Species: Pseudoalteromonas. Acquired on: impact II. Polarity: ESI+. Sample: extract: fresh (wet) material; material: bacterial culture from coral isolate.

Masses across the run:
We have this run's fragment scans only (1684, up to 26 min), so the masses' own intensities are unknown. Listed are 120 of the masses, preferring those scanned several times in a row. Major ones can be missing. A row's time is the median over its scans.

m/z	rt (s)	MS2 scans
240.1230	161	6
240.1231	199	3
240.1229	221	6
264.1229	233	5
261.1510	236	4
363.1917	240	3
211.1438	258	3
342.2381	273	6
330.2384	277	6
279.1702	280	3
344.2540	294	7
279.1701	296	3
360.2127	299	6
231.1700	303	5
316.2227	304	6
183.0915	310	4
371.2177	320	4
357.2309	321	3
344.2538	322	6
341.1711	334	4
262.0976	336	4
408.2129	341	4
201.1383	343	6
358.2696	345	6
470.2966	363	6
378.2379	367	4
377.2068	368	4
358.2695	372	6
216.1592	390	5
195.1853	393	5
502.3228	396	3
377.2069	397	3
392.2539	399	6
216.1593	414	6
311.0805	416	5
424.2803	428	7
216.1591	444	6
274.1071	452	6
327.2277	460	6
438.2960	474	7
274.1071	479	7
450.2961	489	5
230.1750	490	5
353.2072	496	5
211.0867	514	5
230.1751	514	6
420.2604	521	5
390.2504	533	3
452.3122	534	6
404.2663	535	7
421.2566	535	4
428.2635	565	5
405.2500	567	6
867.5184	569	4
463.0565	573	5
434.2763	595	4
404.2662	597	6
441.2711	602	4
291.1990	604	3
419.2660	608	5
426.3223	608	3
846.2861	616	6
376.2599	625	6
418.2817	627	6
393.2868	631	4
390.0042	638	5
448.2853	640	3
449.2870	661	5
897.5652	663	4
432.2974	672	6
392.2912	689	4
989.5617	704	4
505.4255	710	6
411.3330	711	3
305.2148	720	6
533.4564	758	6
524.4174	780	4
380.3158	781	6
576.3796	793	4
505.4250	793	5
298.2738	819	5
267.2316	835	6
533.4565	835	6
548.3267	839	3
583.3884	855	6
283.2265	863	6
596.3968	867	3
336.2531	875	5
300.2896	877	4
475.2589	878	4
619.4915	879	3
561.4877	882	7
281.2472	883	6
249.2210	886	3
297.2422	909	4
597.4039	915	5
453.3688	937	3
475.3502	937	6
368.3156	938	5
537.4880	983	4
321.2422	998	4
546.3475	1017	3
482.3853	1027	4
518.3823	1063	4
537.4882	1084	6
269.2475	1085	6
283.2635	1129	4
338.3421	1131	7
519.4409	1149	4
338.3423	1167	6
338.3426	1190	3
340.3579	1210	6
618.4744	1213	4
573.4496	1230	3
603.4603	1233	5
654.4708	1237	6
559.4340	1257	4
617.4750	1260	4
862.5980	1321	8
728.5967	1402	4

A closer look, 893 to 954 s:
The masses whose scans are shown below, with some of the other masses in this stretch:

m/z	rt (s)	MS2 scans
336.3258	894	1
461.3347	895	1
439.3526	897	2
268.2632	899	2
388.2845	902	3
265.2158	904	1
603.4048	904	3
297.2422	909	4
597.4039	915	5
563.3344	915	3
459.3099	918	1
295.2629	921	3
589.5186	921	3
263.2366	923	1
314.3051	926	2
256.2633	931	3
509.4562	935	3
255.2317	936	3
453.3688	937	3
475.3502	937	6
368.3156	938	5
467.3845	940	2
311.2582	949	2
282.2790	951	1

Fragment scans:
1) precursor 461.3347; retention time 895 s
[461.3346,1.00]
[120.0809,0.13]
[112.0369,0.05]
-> C25H46N2NaO4+; most likely C25H46N2O4 as [M+Na]+. No structure assigned. Another ion of the same compound would help confirm this. (p = 0.88).
Peaks:
461.3346: precursor
120.0809: C8H10N+
112.0369: C3H7NNaO2+

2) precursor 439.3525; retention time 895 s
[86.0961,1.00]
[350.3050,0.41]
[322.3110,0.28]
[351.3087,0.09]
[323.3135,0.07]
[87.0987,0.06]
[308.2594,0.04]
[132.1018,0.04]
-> Elutes with scan 1, and together they fit one molecule, C25H46N2O4, as [M+Na]+ there and [M+H]+ here. So this ion is probably C25H47N2O4+.
Peaks:
350.3050: C22H40NO2+
322.3110: C21H40NO+
308.2594: C19H34NO2+
86.0961: C5H12N+

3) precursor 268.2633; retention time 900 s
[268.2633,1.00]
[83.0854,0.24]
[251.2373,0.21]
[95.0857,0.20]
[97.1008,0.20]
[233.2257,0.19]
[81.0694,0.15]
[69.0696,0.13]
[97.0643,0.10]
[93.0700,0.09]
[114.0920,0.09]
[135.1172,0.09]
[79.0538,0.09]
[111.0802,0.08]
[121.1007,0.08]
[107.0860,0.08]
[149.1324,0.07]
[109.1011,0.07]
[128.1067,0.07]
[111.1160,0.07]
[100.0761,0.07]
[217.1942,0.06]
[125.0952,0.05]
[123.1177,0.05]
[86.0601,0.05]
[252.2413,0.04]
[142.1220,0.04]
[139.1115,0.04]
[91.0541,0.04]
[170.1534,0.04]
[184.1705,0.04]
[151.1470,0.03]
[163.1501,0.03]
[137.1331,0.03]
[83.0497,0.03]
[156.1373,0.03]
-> Composition C17H34NO+; not identified further. (p = 1.00).
Peaks:
268.2633: precursor
251.2373: C17H31O+
233.2257: C17H29+
170.1534: C10H20NO+
156.1373: C9H18NO+
151.1470: C11H19+
142.1220: C8H16NO+
139.1115: C9H15O+
137.1331: C10H17+
135.1172: C10H15+
128.1067: C7H14NO+
125.0952: C8H13O+
123.1177: C9H15+
121.1007: C9H13+
114.0920: C6H12NO+
111.1160: C8H15+
111.0802: C7H11O+
109.1011: C8H13+
107.0860: C8H11+
100.0761: C5H10NO+
97.1008: C7H13+
97.0643: C6H9O+
95.0857: C7H11+
93.0700: C7H9+
91.0541: C7H7+
86.0601: C4H8NO+
83.0854: C6H11+
83.0497: C5H7O+
81.0694: C6H9+
79.0538: C6H7+
69.0696: C5H9+

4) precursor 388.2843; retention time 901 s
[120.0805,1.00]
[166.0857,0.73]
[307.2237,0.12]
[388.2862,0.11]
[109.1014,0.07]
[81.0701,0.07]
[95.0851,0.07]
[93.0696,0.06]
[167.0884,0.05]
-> C24H38NO3+; most likely C24H37NO3 as [M+H]+. No structure assigned. (p = 0.96). Likely class: Carboxylic acids and derivatives.
Peaks:
388.2862: precursor
166.0857: C9H12NO2+
120.0805: C8H10N+
109.1014: C8H13+
95.0851: C7H11+
93.0696: C7H9+
81.0701: C6H9+

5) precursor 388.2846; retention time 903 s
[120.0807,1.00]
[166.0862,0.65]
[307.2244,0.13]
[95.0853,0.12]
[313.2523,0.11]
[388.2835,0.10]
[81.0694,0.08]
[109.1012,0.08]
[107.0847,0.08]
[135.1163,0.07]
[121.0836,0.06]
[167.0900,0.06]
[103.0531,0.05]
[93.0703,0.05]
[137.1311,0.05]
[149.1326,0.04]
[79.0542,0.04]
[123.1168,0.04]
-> C24H38NO3+; most likely C24H37NO3 as [M+H]+. No structure assigned. (p = 0.95).
Peaks:
388.2835: precursor
313.2523: C22H33O+
166.0862: C9H12NO2+
149.1326: C11H17+
135.1163: C10H15+
123.1168: C9H15+
120.0807: C8H10N+
109.1012: C8H13+
107.0847: C8H11+
95.0853: C7H11+
93.0703: C7H9+
81.0694: C6H9+
79.0542: C6H7+

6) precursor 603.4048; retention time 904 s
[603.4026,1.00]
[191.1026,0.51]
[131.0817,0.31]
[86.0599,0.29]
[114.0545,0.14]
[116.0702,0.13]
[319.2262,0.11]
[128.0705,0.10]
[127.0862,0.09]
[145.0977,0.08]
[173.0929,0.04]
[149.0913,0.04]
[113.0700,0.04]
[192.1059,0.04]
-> By mass alone: 149.0913 C5H13N2O3+, 131.0817 C5H11N2O2+, 128.0705 C6H10NO2+, 116.0702 C5H10NO2+, 114.0545 C5H8NO2+, 86.0599 C4H8NO+. Formula: undetermined. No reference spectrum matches.

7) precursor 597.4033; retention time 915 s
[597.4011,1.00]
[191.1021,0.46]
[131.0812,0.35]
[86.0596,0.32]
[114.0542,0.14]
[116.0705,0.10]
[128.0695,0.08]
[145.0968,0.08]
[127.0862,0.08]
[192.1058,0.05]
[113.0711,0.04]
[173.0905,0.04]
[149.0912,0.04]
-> By mass alone: 145.0968 C6H13N2O2+, 131.0812 C5H11N2O2+, 116.0705 C5H10NO2+, 114.0542 C5H8NO2+, 113.0711 C5H9N2O+, 86.0596 C4H8NO+. Formula: undetermined. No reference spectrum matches.

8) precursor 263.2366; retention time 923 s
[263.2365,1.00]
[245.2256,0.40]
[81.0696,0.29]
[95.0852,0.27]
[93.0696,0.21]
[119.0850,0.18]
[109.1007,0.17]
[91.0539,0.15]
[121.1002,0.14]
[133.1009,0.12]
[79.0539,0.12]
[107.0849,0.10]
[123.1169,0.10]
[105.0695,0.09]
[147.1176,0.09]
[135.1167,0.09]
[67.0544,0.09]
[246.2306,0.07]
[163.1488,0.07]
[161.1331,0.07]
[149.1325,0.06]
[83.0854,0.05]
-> Composition C18H31O+; not identified further. May be an in-source fragment. (p = 1.00).
Peaks:
263.2365: precursor
245.2256: C18H29+
163.1488: C12H19+
161.1331: C12H17+
149.1325: C11H17+
147.1176: C11H15+
135.1167: C10H15+
133.1009: C10H13+
123.1169: C9H15+
121.1002: C9H13+
119.0850: C9H11+
109.1007: C8H13+
107.0849: C8H11+
105.0695: C8H9+
95.0852: C7H11+
93.0696: C7H9+
91.0539: C7H7+
83.0854: C6H11+
81.0696: C6H9+
79.0539: C6H7+
67.0544: C5H7+

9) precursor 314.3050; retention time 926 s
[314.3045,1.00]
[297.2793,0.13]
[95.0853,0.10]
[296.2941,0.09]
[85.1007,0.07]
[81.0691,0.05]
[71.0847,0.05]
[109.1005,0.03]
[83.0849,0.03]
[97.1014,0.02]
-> Level 2: Heptadecanoyl Ethanolamide | C19H39NO2 | [M+H]+ | CCCCCCCCCCCCCCCCC(=O)NCCO Branching and double-bond position are not determined by this spectrum.
Peaks:
314.3045: precursor
297.2793: C19H37O2+
296.2941: C19H38NO+
109.1005: C8H13+
97.1014: C7H13+
95.0853: C7H11+
85.1007: C6H13+
83.0849: C6H11+
81.0691: C6H9+
71.0847: C5H11+

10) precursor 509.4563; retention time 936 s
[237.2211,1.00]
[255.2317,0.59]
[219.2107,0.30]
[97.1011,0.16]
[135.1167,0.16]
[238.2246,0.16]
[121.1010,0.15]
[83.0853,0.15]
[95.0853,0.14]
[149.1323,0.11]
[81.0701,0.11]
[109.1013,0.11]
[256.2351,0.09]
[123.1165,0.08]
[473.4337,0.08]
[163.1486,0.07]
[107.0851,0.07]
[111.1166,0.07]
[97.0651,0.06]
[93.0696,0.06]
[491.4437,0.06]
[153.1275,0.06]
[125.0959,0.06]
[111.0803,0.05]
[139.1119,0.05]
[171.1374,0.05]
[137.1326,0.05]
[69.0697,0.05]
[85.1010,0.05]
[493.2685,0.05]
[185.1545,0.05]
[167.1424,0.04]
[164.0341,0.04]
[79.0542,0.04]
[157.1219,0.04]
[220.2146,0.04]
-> Composition C32H61O4+; not identified further. (p = 1.00).
Peaks:
491.4437: C32H59O3+
473.4337: C32H57O2+
255.2317: C16H31O2+
237.2211: C16H29O+
219.2107: C16H27+
171.1374: C10H19O2+
167.1424: C11H19O+
163.1486: C12H19+
153.1275: C10H17O+
149.1323: C11H17+
139.1119: C9H15O+
137.1326: C10H17+
135.1167: C10H15+
125.0959: C8H13O+
123.1165: C9H15+
121.1010: C9H13+
111.1166: C8H15+
111.0803: C7H11O+
109.1013: C8H13+
107.0851: C8H11+
97.1011: C7H13+
97.0651: C6H9O+
95.0853: C7H11+
93.0696: C7H9+
85.1010: C6H13+
83.0853: C6H11+
81.0701: C6H9+
69.0697: C5H9+

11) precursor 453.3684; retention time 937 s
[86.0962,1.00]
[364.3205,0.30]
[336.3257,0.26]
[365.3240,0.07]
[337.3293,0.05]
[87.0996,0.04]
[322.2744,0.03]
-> C26H49N2O4+; most likely C26H48N2O4 as [M+H]+. No structure assigned. (p = 0.98). Likely class: Carboxylic acids and derivatives.
Peaks:
364.3205: C23H42NO2+
336.3257: C22H42NO+
86.0962: C5H12N+

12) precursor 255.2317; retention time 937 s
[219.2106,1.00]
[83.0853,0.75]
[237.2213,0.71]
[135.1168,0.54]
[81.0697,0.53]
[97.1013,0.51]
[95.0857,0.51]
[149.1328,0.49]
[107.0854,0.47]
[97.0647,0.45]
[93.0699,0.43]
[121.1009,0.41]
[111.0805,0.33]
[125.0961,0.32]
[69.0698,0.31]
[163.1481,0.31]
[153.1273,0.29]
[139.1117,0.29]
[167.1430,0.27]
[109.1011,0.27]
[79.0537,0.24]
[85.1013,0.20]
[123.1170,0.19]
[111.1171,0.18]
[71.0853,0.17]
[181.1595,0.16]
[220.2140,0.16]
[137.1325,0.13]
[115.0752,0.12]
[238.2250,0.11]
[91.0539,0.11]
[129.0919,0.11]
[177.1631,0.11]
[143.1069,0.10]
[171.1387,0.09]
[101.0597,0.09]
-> Composition C16H31O2+; not identified further. (p = 1.00).
Peaks:
237.2213: C16H29O+
219.2106: C16H27+
181.1595: C12H21O+
177.1631: C13H21+
171.1387: C10H19O2+
167.1430: C11H19O+
153.1273: C10H17O+
143.1069: C8H15O2+
139.1117: C9H15O+
137.1325: C10H17+
135.1168: C10H15+
129.0919: C7H13O2+
125.0961: C8H13O+
123.1170: C9H15+
121.1009: C9H13+
115.0752: C6H11O2+
111.1171: C8H15+
111.0805: C7H11O+
109.1011: C8H13+
107.0854: C8H11+
101.0597: C5H9O2+
97.1013: C7H13+
97.0647: C6H9O+
95.0857: C7H11+
93.0699: C7H9+
91.0539: C7H7+
85.1013: C6H13+
83.0853: C6H11+
81.0697: C6H9+
79.0537: C6H7+
71.0853: C5H11+
69.0698: C5H9+

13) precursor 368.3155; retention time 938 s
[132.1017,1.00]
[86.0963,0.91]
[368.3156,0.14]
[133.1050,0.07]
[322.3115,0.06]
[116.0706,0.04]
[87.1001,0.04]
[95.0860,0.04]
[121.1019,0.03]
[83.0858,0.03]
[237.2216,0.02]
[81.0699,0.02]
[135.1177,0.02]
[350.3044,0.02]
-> [M+H]+ of FA 16:1 amide of leucine, C22H41NO3. (p = 0.93).
Peaks:
368.3156: precursor
322.3115: C21H40NO+
132.1017: C6H14NO2+
116.0706: C5H10NO2+
86.0963: C5H12N+

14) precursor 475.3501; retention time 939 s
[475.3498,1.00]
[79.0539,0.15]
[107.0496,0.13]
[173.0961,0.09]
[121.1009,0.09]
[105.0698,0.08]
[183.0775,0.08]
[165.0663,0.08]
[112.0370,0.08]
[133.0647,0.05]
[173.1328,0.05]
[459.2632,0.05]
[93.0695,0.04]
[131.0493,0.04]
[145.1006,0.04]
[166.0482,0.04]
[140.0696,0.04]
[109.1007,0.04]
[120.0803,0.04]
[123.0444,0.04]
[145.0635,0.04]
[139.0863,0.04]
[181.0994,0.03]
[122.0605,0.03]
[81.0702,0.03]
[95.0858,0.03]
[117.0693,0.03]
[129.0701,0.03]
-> Comes out with scan 11, and together they fit one molecule, C26H48N2O4, as [M+H]+ there and [M+Na]+ here. The ion is then C26H48N2NaO4+.
Peaks:
475.3498: precursor
173.1328: C13H17+
173.0961: C12H13O+
166.0482: C6H9NNaO3+
165.0663: C8H9N2O2+
145.1006: C11H13+
140.0696: C7H10NO2+
139.0863: C7H11N2O+
133.0647: C9H9O+
131.0493: C9H7O+
129.0701: C10H9+
123.0444: C7H7O2+
122.0605: C7H8NO+
121.1009: C9H13+
120.0803: C8H10N+
117.0693: C9H9+
112.0370: C3H7NNaO2+
109.1007: C8H13+
107.0496: C7H7O+
105.0698: C8H9+
95.0858: C7H11+
93.0695: C7H9+
81.0702: C6H9+
79.0539: C6H7+

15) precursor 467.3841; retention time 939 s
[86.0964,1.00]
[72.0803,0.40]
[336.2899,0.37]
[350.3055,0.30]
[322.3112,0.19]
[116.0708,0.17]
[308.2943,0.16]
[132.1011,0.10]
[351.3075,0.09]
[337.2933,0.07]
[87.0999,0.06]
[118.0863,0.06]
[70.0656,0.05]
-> C27H51N2O4+; most likely C27H50N2O4 as [M+H]+. No structure assigned. (p = 0.97). Likely class: Carboxylic acids and derivatives.
Peaks:
350.3055: C22H40NO2+
336.2899: C21H38NO2+
322.3112: C21H40NO+
308.2943: C20H38NO+
132.1011: C6H14NO2+
118.0863: C5H12NO2+
116.0708: C5H10NO2+
86.0964: C5H12N+
72.0803: C4H10N+
70.0656: C4H8N+

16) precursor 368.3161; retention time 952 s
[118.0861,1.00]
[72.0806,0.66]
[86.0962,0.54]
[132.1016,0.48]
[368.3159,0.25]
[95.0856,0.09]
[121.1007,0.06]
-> Tentatively the lipid FA 16:1 amide of leucine (C22H41NO3, [M+H]+). (p = 0.66).
Peaks:
368.3159: precursor
132.1016: C6H14NO2+
121.1007: C9H13+
118.0861: C5H12NO2+
95.0856: C7H11+
86.0962: C5H12N+
72.0806: C4H10N+

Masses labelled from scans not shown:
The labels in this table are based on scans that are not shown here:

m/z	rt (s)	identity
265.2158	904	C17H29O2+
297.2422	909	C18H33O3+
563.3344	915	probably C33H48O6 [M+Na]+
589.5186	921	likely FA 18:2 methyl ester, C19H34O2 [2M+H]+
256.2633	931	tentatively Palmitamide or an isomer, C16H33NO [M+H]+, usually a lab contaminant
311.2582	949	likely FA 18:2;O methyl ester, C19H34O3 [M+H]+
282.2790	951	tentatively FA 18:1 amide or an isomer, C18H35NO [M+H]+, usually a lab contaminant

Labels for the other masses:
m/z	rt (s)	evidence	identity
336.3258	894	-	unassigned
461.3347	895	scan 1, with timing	probably [M+Na]+ of the molecule that gives 439.3526 (C25H46N2O4)
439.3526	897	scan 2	probably C25H46N2O4 [M+H]+
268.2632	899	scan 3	C17H34NO+
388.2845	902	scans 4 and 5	probably C24H37NO3 [M+H]+
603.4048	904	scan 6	unassigned
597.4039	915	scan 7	unassigned
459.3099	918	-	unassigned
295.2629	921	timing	probably [M+H]+ of the molecule that gives 589.5186 (likely FA 18:2 methyl ester)
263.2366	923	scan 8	C18H31O+
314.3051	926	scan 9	putatively Heptadecanoyl Ethanolamide or an isomer, C19H39NO2 [M+H]+
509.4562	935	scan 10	C32H61O4+
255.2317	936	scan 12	C16H31O2+
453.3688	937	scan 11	probably C26H48N2O4 [M+H]+
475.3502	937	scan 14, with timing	probably [M+Na]+ of the molecule that gives 453.3688 (C26H48N2O4)
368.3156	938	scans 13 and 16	FA 16:1 amide of leucine, C22H41NO3 [M+H]+
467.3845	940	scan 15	probably C27H50N2O4 [M+H]+

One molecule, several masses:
- At 897 s, 2 masses probably come from one molecule, C25H46N2O4: 439.3526 [M+H]+ and 461.3347 [M+Na]+.
- At 921 s, 2 masses probably come from one molecule, likely FA 18:2 methyl ester (C19H34O2): 589.5186 [2M+H]+ and 295.2629 [M+H]+.
- At 937 s, 2 masses probably come from one molecule, C26H48N2O4: 453.3688 [M+H]+ and 475.3502 [M+Na]+.